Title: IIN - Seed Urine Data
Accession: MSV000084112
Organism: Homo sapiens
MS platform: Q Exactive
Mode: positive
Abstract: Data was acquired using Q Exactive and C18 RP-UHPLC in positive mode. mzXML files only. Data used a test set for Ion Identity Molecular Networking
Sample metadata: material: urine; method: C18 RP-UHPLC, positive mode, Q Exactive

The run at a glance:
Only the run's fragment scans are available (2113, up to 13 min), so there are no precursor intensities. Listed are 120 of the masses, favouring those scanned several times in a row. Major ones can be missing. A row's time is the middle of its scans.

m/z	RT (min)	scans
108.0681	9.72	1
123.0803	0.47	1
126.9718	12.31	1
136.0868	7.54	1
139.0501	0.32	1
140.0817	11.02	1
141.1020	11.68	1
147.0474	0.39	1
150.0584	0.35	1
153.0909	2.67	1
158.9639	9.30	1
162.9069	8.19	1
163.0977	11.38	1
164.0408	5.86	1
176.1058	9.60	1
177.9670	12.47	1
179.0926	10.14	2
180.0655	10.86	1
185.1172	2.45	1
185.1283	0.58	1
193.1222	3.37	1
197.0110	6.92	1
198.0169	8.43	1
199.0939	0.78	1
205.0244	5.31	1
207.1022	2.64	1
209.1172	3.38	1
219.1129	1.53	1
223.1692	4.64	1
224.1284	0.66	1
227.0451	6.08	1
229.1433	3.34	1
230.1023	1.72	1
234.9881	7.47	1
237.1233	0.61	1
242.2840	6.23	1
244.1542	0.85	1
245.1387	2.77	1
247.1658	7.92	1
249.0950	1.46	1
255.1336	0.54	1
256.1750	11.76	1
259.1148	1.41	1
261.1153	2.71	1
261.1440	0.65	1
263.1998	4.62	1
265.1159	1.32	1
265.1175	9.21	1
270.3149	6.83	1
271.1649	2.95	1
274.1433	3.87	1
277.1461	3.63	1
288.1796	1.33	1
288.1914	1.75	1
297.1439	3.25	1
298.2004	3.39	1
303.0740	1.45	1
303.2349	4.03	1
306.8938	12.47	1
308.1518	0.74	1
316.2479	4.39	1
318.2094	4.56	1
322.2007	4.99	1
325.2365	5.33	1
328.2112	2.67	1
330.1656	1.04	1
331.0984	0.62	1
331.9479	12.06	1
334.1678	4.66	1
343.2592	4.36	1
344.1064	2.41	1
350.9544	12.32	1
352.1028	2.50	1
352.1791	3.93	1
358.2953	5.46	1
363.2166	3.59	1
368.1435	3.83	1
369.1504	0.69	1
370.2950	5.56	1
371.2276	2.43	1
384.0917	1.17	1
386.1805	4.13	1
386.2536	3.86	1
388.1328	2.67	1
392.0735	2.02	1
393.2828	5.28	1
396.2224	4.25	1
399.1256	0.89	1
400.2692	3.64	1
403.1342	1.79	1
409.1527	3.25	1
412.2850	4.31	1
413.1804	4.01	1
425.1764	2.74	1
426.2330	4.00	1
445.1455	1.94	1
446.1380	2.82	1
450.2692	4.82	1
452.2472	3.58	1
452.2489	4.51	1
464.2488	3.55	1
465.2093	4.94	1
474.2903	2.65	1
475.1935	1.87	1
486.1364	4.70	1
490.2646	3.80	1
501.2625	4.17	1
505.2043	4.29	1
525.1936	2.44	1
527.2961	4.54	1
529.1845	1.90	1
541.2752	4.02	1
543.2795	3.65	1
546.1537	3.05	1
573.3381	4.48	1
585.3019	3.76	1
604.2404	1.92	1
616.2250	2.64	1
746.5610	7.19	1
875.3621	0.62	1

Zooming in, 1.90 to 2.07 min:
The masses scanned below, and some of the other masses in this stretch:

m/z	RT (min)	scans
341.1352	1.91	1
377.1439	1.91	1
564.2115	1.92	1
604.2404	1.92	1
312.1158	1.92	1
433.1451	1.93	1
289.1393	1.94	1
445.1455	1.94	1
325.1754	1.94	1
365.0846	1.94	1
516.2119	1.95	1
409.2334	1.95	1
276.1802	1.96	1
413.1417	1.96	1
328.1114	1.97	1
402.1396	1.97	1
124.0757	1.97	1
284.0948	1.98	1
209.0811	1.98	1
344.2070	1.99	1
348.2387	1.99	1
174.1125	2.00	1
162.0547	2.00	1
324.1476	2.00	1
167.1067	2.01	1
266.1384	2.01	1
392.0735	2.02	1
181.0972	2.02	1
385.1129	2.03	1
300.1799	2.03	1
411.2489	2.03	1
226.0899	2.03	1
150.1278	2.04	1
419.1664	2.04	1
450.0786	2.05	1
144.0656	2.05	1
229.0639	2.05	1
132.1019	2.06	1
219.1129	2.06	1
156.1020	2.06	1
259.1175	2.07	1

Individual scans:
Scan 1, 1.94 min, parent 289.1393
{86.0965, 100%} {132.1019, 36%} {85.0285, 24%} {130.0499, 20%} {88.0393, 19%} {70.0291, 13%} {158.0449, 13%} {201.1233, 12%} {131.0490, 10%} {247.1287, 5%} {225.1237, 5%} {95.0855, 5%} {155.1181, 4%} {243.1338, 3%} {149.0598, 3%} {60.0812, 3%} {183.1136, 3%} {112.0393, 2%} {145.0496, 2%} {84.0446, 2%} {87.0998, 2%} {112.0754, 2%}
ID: C12H21N2O6+; most likely C12H20N2O6 as [M+H]+. No structure assigned. Estimated probability 0.98.
Fragment ions:
- m/z 70.0291 C3H4NO+
- m/z 85.0285 C4H5O2+
- m/z 86.0965 C5H12N+
- m/z 88.0393 C3H6NO2+
- m/z 95.0855 C7H11+ (loss of C5H10N2O6)
- m/z 130.0499 C5H8NO3+ (loss of C7H13NO3)
- m/z 131.0490 C9H7O+
- m/z 132.1019 C6H14NO2+ (loss of C6H7NO4)
- m/z 155.1181 C8H15N2O+ (loss of C4H6O5)
- m/z 158.0449 C6H8NO4+ (loss of C6H13NO2)
- m/z 201.1233 C9H17N2O3+ (loss of C3H4O3)
- m/z 225.1237 C11H17N2O3+ (loss of CH2O2 + H2O)
- m/z 247.1287 C10H19N2O5+ (loss of C2H2O)

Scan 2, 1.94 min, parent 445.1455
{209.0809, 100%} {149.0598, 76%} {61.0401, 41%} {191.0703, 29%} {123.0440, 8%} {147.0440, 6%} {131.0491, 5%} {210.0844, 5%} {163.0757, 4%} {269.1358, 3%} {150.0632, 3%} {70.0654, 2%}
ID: Ranked ion formulas (unconfirmed): C18H25N2O11+ 0.66; C19H29N2O6S2+ 0.08. The first would be C18H24N2O11 as [M+H]+. If C18H25N2O11+: fragment formulas: 209.0809 C11H13O4+, 191.0703 C11H11O3+, 149.0598 C9H9O2+, 147.0440 C9H7O2+, 131.0491 C9H7O+, 123.0440 C7H7O2+.

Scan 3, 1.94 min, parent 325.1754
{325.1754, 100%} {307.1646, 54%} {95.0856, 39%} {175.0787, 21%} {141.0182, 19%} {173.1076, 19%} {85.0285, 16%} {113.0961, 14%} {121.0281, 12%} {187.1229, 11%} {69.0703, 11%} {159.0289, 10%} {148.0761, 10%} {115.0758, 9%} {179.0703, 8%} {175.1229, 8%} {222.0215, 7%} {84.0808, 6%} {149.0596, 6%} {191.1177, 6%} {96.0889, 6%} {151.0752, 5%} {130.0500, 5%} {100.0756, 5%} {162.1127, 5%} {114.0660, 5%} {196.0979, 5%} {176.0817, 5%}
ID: Tentative composition C16H25N2O5+. This spectrum alone may not be enough to confirm it. Estimated probability 0.59.
Fragment ions:
- m/z 69.0703 C5H9+
- m/z 84.0808 C5H10N+
- m/z 85.0285 C4H5O2+
- m/z 95.0856 C7H11+
- m/z 100.0756 C5H10NO+
- m/z 113.0961 C7H13O+
- m/z 115.0758 C6H11O2+
- m/z 121.0281 C7H5O2+
- m/z 130.0500 C5H8NO3+ (loss of C11H17NO2)
- m/z 141.0182 C6H5O4+ (loss of C10H20N2O)
- m/z 148.0761 C9H10NO+ (loss of C7H15NO4)
- m/z 149.0596 C9H9O2+ (loss of C7H16N2O3)
- m/z 151.0752 C9H11O2+ (loss of C7H14N2O3)
- m/z 159.0289 C6H7O5+ (loss of C10H18N2)
- m/z 162.1127 C7H16NO3+ (loss of C9H9NO2)
- m/z 173.1076 C11H13N2+ (loss of C5H12O5)
- m/z 175.1229 C11H15N2+ (loss of C5H10O5)
- m/z 179.0703 C10H11O3+ (loss of C6H14N2O2)
- m/z 187.1229 C12H15N2+ (loss of C4H10O5)
- m/z 191.1177 C11H15N2O+ (loss of C5H10O4)
- m/z 307.1646 C16H23N2O4+ (loss of H2O)
- m/z 325.1754 C16H25N2O5+ precursor

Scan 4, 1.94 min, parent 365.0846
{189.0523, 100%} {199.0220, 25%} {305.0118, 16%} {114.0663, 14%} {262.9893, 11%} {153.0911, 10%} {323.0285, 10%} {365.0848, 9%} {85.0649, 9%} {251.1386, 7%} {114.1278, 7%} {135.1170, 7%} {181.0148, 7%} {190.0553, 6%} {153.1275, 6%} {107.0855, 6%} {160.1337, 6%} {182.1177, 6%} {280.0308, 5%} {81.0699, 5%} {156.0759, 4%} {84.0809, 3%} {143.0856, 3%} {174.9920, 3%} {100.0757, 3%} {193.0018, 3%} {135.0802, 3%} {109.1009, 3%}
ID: C15H18NaO9+; most likely C15H18O9 as [M+Na]+. No structure assigned. A better scan would help confirm this. Estimated probability 0.75.
Fragment ions:
- m/z 81.0699 C6H9+
- m/z 85.0649 C5H9O+
- m/z 107.0855 C8H11+
- m/z 135.1170 C10H15+
- m/z 153.0911 C9H13O2+
- m/z 189.0523 C9H10NaO3+ (loss of C6H8O6)
- m/z 199.0220 C6H8NaO6+ (loss of C9H10O3)
- m/z 365.0848 C15H18NaO9+ precursor

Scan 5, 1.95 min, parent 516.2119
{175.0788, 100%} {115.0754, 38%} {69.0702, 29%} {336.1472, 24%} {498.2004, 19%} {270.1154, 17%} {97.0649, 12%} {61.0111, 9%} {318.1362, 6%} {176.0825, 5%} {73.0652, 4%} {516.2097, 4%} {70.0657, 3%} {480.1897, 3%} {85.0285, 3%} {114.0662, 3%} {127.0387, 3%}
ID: Mass differences fit H2O to 498.2004, C6H12O6 to 336.1472. Low-mass fragments fit 115.0754 C6H11O2+, 97.0649 C6H9O+, 69.0702 C5H9+.

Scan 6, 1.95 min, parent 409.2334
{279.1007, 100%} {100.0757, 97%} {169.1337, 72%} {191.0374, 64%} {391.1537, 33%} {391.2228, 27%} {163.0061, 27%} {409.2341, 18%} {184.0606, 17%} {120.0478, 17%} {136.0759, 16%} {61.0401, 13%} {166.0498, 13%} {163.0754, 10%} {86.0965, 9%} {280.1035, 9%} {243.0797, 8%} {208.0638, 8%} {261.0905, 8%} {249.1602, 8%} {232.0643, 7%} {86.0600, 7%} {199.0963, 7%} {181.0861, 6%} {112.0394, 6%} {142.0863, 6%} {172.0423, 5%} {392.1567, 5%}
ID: Mass differences fit H2O to 391.2228. Low-mass fragments fit 169.1337 C9H17N2O+, 142.0863 C7H12NO2+, 136.0759 C8H10NO+, 112.0394 C5H6NO2+, 100.0757 C5H10NO+, 86.0965 C5H12N+, 86.0600 C4H8NO+. Commonly read as 136.0759 (tyrosine immonium), though other structures fit.

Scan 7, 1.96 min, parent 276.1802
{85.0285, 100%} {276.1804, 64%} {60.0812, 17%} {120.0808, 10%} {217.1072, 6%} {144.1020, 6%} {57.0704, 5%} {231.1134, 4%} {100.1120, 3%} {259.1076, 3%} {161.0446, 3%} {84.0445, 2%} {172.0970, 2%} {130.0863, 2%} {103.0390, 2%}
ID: [M+H]+ of CAR 6:0;O, C13H25NO5 (rule-based lipid annotation).
Fragment ions:
- m/z 57.0704 C4H9+
- m/z 60.0812 C3H10N+
- m/z 85.0285 C4H5O2+ (loss of C9H21NO3)
- m/z 120.0808 C8H10N+
- m/z 144.1020 C7H14NO2+ (loss of C6H12O3)
- m/z 217.1072 C10H17O5+ (loss of C3H9N)
- m/z 276.1804 C13H26NO5+ precursor

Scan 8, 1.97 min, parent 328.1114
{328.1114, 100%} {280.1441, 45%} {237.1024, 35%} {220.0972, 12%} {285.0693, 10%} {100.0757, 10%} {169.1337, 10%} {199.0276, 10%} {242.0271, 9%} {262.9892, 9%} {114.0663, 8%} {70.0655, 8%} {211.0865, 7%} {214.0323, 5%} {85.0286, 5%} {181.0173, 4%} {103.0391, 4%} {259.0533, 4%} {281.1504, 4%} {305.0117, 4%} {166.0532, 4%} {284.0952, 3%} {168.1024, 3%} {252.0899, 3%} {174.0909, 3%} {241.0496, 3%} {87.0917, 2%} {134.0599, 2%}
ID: Ranked ion formulas (unconfirmed): C17H18N3O2S+ 0.90. The first would be C17H17N3O2S as [M+H]+. If C17H18N3O2S+: fragment formulas: 285.0693 C15H13N2O2S+, 280.1441 C17H18N3O+, 259.0533 C13H11N2O2S+, 242.0271 C13H8NO2S+, 237.1024 C15H13N2O+, 214.0323 C12H8NOS+, 211.0865 C13H11N2O+, 174.0909 C11H12NO+, 168.1024 C9H14NO2+, 134.0599 C8H8NO+, 114.0663 C4H8N3O+, 100.0757 C5H10NO+, 87.0917 C4H11N2+, 85.0286 C4H5O2+, 70.0655 C4H8N+.

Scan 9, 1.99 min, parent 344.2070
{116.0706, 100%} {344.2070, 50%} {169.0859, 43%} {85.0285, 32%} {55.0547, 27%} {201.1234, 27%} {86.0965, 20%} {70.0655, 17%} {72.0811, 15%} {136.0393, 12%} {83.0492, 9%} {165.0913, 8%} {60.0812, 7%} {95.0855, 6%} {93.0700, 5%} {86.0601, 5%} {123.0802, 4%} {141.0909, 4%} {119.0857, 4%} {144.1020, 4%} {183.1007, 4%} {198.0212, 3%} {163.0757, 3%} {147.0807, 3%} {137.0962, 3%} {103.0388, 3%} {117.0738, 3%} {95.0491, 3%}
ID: A weak lead: CAR 10:2;O2, C17H29NO6, [M+H]+. Estimated probability 0.51.
Fragment ions:
- m/z 55.0547 C4H7+
- m/z 60.0812 C3H10N+
- m/z 70.0655 C4H8N+
- m/z 72.0811 C4H10N+
- m/z 83.0492 C5H7O+
- m/z 85.0285 C4H5O2+
- m/z 86.0601 C4H8NO+
- m/z 86.0965 C5H12N+
- m/z 93.0700 C7H9+
- m/z 95.0855 C7H11+
- m/z 116.0706 C5H10NO2+
- m/z 123.0802 C8H11O+
- m/z 136.0393 C7H6NO2+
- m/z 141.0909 C8H13O2+
- m/z 165.0913 C10H13O2+ (loss of C7H17NO4)
- m/z 169.0859 C9H13O3+ (loss of C8H17NO3)
- m/z 344.2070 C17H30NO6+ precursor

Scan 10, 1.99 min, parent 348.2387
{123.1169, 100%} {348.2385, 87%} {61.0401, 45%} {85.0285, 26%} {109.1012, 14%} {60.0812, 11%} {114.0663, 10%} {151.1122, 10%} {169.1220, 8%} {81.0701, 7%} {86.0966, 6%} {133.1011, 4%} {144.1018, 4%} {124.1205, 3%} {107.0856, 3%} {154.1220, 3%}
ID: Low-mass fragments fit 123.1169 C9H15+, 114.0663 C4H8N3O+, 109.1012 C8H13+, 86.0966 C5H12N+, 85.0285 C4H5O2+, 81.0701 C6H9+, 60.0812 C3H10N+. Commonly read as 85.0285 (the acylcarnitine marker), though other structures fit. Ranked ion formulas (unconfirmed): C18H30N5O2+ 0.19.

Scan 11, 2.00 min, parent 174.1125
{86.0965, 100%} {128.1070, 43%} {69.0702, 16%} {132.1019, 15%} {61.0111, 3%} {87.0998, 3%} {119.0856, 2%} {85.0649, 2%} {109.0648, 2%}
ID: Tentatively N-acetyl-l-leucine, CC(=O)NC(CC(C)C)C(=O)O or a related isomer (C8H15NO3, [M+H]+). Estimated probability 0.62.
Fragment ions:
- m/z 69.0702 C5H9+ (loss of C3H7NO3)
- m/z 86.0965 C5H12N+ (loss of C3H4O3)
- m/z 128.1070 C7H14NO+ (loss of CH2O2)
- m/z 132.1019 C6H14NO2+ (loss of C2H2O)

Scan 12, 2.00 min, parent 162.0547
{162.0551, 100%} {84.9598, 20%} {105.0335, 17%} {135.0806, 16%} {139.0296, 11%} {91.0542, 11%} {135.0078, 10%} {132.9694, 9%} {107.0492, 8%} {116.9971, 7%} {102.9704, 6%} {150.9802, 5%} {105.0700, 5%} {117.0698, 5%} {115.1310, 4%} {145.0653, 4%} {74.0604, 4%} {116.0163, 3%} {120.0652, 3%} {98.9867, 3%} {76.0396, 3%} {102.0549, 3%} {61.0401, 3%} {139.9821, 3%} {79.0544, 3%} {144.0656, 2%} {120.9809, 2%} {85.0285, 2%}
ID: Tentative composition C9H8NO2+.

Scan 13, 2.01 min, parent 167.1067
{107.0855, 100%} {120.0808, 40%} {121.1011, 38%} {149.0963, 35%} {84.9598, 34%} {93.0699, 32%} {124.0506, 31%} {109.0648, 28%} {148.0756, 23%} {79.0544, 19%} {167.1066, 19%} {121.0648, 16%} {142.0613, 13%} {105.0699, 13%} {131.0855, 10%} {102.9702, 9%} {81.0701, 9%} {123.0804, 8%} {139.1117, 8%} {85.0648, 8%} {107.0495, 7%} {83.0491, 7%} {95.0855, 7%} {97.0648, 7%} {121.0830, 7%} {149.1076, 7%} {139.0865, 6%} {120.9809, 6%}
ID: Mass differences fit H2O to 149.0963, CH2O2 to 121.1011, C2H6O to 121.0648, C2H4O2 to 107.0855. Low-mass fragments fit 149.0963 C10H13O+, 139.1117 C9H15O+, 139.0865 C7H11N2O+, 124.0506 C5H6N3O+, 123.0804 C8H11O+, 121.1011 C9H13+, 121.0648 C8H9O+, 120.0808 C8H10N+, 109.0648 C7H9O+, 107.0855 C8H11+, 107.0495 C7H7O+, 105.0699 C8H9+, 97.0648 C6H9O+, 95.0855 C7H11+, 93.0699 C7H9+, 85.0648 C5H9O+, 83.0491 C5H7O+, 81.0701 C6H9+, 79.0544 C6H7+. Commonly read as 120.0808 (phenylalanine immonium), though other structures fit.

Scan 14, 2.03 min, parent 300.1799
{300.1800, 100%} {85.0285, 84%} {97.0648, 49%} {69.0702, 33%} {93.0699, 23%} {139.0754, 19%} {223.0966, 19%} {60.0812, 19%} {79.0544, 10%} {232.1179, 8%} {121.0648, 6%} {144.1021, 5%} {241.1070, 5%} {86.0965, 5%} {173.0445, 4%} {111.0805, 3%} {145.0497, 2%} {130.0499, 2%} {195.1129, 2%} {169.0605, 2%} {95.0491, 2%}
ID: Fragments are those of a acylcarnitine. Mass fits CAR 8:2;O, C15H25NO5, as [M+H]+.
Fragment ions:
- m/z 60.0812 C3H10N+
- m/z 69.0702 C5H9+
- m/z 79.0544 C6H7+
- m/z 85.0285 C4H5O2+
- m/z 86.0965 C5H12N+
- m/z 93.0699 C7H9+
- m/z 97.0648 C6H9O+
- m/z 121.0648 C8H9O+ (loss of C7H17NO4)
- m/z 139.0754 C8H11O2+ (loss of C7H15NO3)
- m/z 144.1021 C7H14NO2+ (loss of C8H12O3)
- m/z 173.0445 C7H9O5+ (loss of C8H17N)
- m/z 223.0966 C12H15O4+
- m/z 232.1179 C10H18NO5+ (loss of C5H8)
- m/z 241.1070 C12H17O5+ (loss of C3H9N)
- m/z 300.1800 C15H26NO5+ precursor

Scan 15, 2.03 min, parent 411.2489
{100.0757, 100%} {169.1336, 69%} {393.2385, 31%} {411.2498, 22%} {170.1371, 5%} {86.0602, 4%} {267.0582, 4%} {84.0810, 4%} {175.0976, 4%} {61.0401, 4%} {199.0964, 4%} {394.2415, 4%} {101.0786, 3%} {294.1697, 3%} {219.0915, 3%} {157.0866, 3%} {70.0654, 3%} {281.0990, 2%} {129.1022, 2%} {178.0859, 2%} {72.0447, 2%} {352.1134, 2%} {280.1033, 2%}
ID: Tentative composition C21H35N2O6+. Estimated probability 0.53.
Fragment ions:
- m/z 84.0810 C5H10N+
- m/z 86.0602 C4H8NO+
- m/z 100.0757 C5H10NO+
- m/z 169.1336 C9H17N2O+
- m/z 393.2385 C21H33N2O5+ (loss of H2O)
- m/z 411.2498 C21H35N2O6+ precursor

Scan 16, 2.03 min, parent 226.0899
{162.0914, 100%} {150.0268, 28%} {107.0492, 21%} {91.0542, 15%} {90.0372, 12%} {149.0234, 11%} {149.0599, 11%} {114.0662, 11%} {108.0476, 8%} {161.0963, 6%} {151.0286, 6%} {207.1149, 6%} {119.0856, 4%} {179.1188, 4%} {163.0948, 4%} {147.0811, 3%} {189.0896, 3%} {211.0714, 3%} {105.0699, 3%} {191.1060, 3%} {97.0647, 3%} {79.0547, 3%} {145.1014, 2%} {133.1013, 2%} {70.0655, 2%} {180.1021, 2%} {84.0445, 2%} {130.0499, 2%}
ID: Tentative composition C11H16NO2S+. Estimated probability 0.51.
Fragment ions:
- m/z 90.0372 C3H8NS+ (loss of C8H8O2)
- m/z 91.0542 C7H7+ (loss of C4H9NO2S)
- m/z 107.0492 C7H7O+ (loss of C4H9NOS)
- m/z 108.0476 C3H10NOS+ (loss of C8H6O)
- m/z 119.0856 C9H11+ (loss of C2H5NO2S)
- m/z 149.0599 C9H9O2+ (loss of C2H7NS)
- m/z 161.0963 C11H13O+ (loss of H3NOS)
- m/z 162.0914 C10H12NO+ (loss of CH4OS)

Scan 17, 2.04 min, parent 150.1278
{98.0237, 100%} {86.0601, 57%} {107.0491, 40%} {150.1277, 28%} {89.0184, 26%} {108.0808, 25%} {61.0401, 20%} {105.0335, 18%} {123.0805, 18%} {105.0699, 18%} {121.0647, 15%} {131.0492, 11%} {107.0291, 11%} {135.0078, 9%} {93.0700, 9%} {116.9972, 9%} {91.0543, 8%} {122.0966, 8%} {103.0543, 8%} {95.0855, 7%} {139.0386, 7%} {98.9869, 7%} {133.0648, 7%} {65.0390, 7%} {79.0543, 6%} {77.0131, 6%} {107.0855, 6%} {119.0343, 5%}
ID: Tentative composition C10H16N+. This ion alone may not settle the call. Much of the strong signal is not assigned to this ion.

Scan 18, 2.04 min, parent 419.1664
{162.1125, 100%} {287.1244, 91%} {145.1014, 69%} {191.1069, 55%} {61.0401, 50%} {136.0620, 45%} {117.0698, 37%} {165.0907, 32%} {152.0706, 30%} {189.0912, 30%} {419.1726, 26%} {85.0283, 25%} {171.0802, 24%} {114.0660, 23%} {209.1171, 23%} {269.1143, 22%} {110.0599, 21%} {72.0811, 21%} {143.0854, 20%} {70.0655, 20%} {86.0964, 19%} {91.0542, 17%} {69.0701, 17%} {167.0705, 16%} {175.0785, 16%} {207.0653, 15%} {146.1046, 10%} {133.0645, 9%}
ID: Tentative composition C17H27N2O10+. This ion alone may not settle the call. Estimated probability 0.56.
Fragment ions:
- m/z 69.0701 C5H9+
- m/z 70.0655 C4H8N+
- m/z 72.0811 C4H10N+
- m/z 85.0283 C4H5O2+
- m/z 86.0964 C5H12N+
- m/z 91.0542 C7H7+
- m/z 110.0599 C6H8NO+
- m/z 117.0698 C9H9+
- m/z 133.0645 C9H9O+
- m/z 143.0854 C11H11+
- m/z 145.1014 C11H13+
- m/z 152.0706 C8H10NO2+
- m/z 162.1125 C7H16NO3+
- m/z 165.0907 C10H13O2+
- m/z 167.0705 C9H11O3+
- m/z 171.0802 C12H11O+
- m/z 189.0912 C12H13O2+
- m/z 191.1069 C12H15O2+
- m/z 207.0653 C11H11O4+
- m/z 209.1171 C12H17O3+
- m/z 269.1143 C12H17N2O5+ (loss of C5H10O5)
- m/z 287.1244 C12H19N2O6+ (loss of C5H8O4)

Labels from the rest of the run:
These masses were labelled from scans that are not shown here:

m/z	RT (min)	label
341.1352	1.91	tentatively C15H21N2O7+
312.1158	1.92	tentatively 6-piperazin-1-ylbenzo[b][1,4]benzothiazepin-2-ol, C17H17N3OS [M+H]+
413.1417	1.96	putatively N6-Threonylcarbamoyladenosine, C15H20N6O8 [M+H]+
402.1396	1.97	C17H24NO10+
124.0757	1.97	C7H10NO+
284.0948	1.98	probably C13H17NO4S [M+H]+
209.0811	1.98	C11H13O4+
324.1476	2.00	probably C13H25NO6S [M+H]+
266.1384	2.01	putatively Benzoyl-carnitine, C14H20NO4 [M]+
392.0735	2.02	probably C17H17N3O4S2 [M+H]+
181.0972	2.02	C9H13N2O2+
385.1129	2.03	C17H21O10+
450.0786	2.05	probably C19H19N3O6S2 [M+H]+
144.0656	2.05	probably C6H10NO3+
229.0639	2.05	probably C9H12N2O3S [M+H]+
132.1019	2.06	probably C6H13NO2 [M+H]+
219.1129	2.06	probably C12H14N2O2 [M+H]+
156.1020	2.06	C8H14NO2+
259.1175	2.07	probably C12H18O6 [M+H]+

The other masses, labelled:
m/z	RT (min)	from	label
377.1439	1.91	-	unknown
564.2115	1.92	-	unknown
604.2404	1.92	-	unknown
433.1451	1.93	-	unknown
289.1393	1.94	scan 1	probably C12H20N2O6 [M+H]+
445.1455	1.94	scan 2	unknown
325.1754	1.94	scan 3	tentatively C16H25N2O5+
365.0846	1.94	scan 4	probably C15H18O9 [M+Na]+
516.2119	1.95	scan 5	unknown
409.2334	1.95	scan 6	unknown
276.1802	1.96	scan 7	CAR 6:0;O, C13H25NO5 [M+H]+
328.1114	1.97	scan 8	unknown
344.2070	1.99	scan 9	tentatively CAR 10:2;O2, C17H29NO6 [M+H]+
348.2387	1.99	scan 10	unknown
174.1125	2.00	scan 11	tentatively N-acetyl-l-leucine or an isomer, C8H15NO3 [M+H]+
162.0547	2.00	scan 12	tentatively C9H8NO2+
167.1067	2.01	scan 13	unknown
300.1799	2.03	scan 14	CAR 8:2;O, C15H25NO5 [M+H]+
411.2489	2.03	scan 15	tentatively C21H35N2O6+
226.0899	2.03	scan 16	tentatively C11H16NO2S+
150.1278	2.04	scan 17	tentatively C10H16N+ (the spectrum may be mixed)
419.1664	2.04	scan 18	tentatively C17H27N2O10+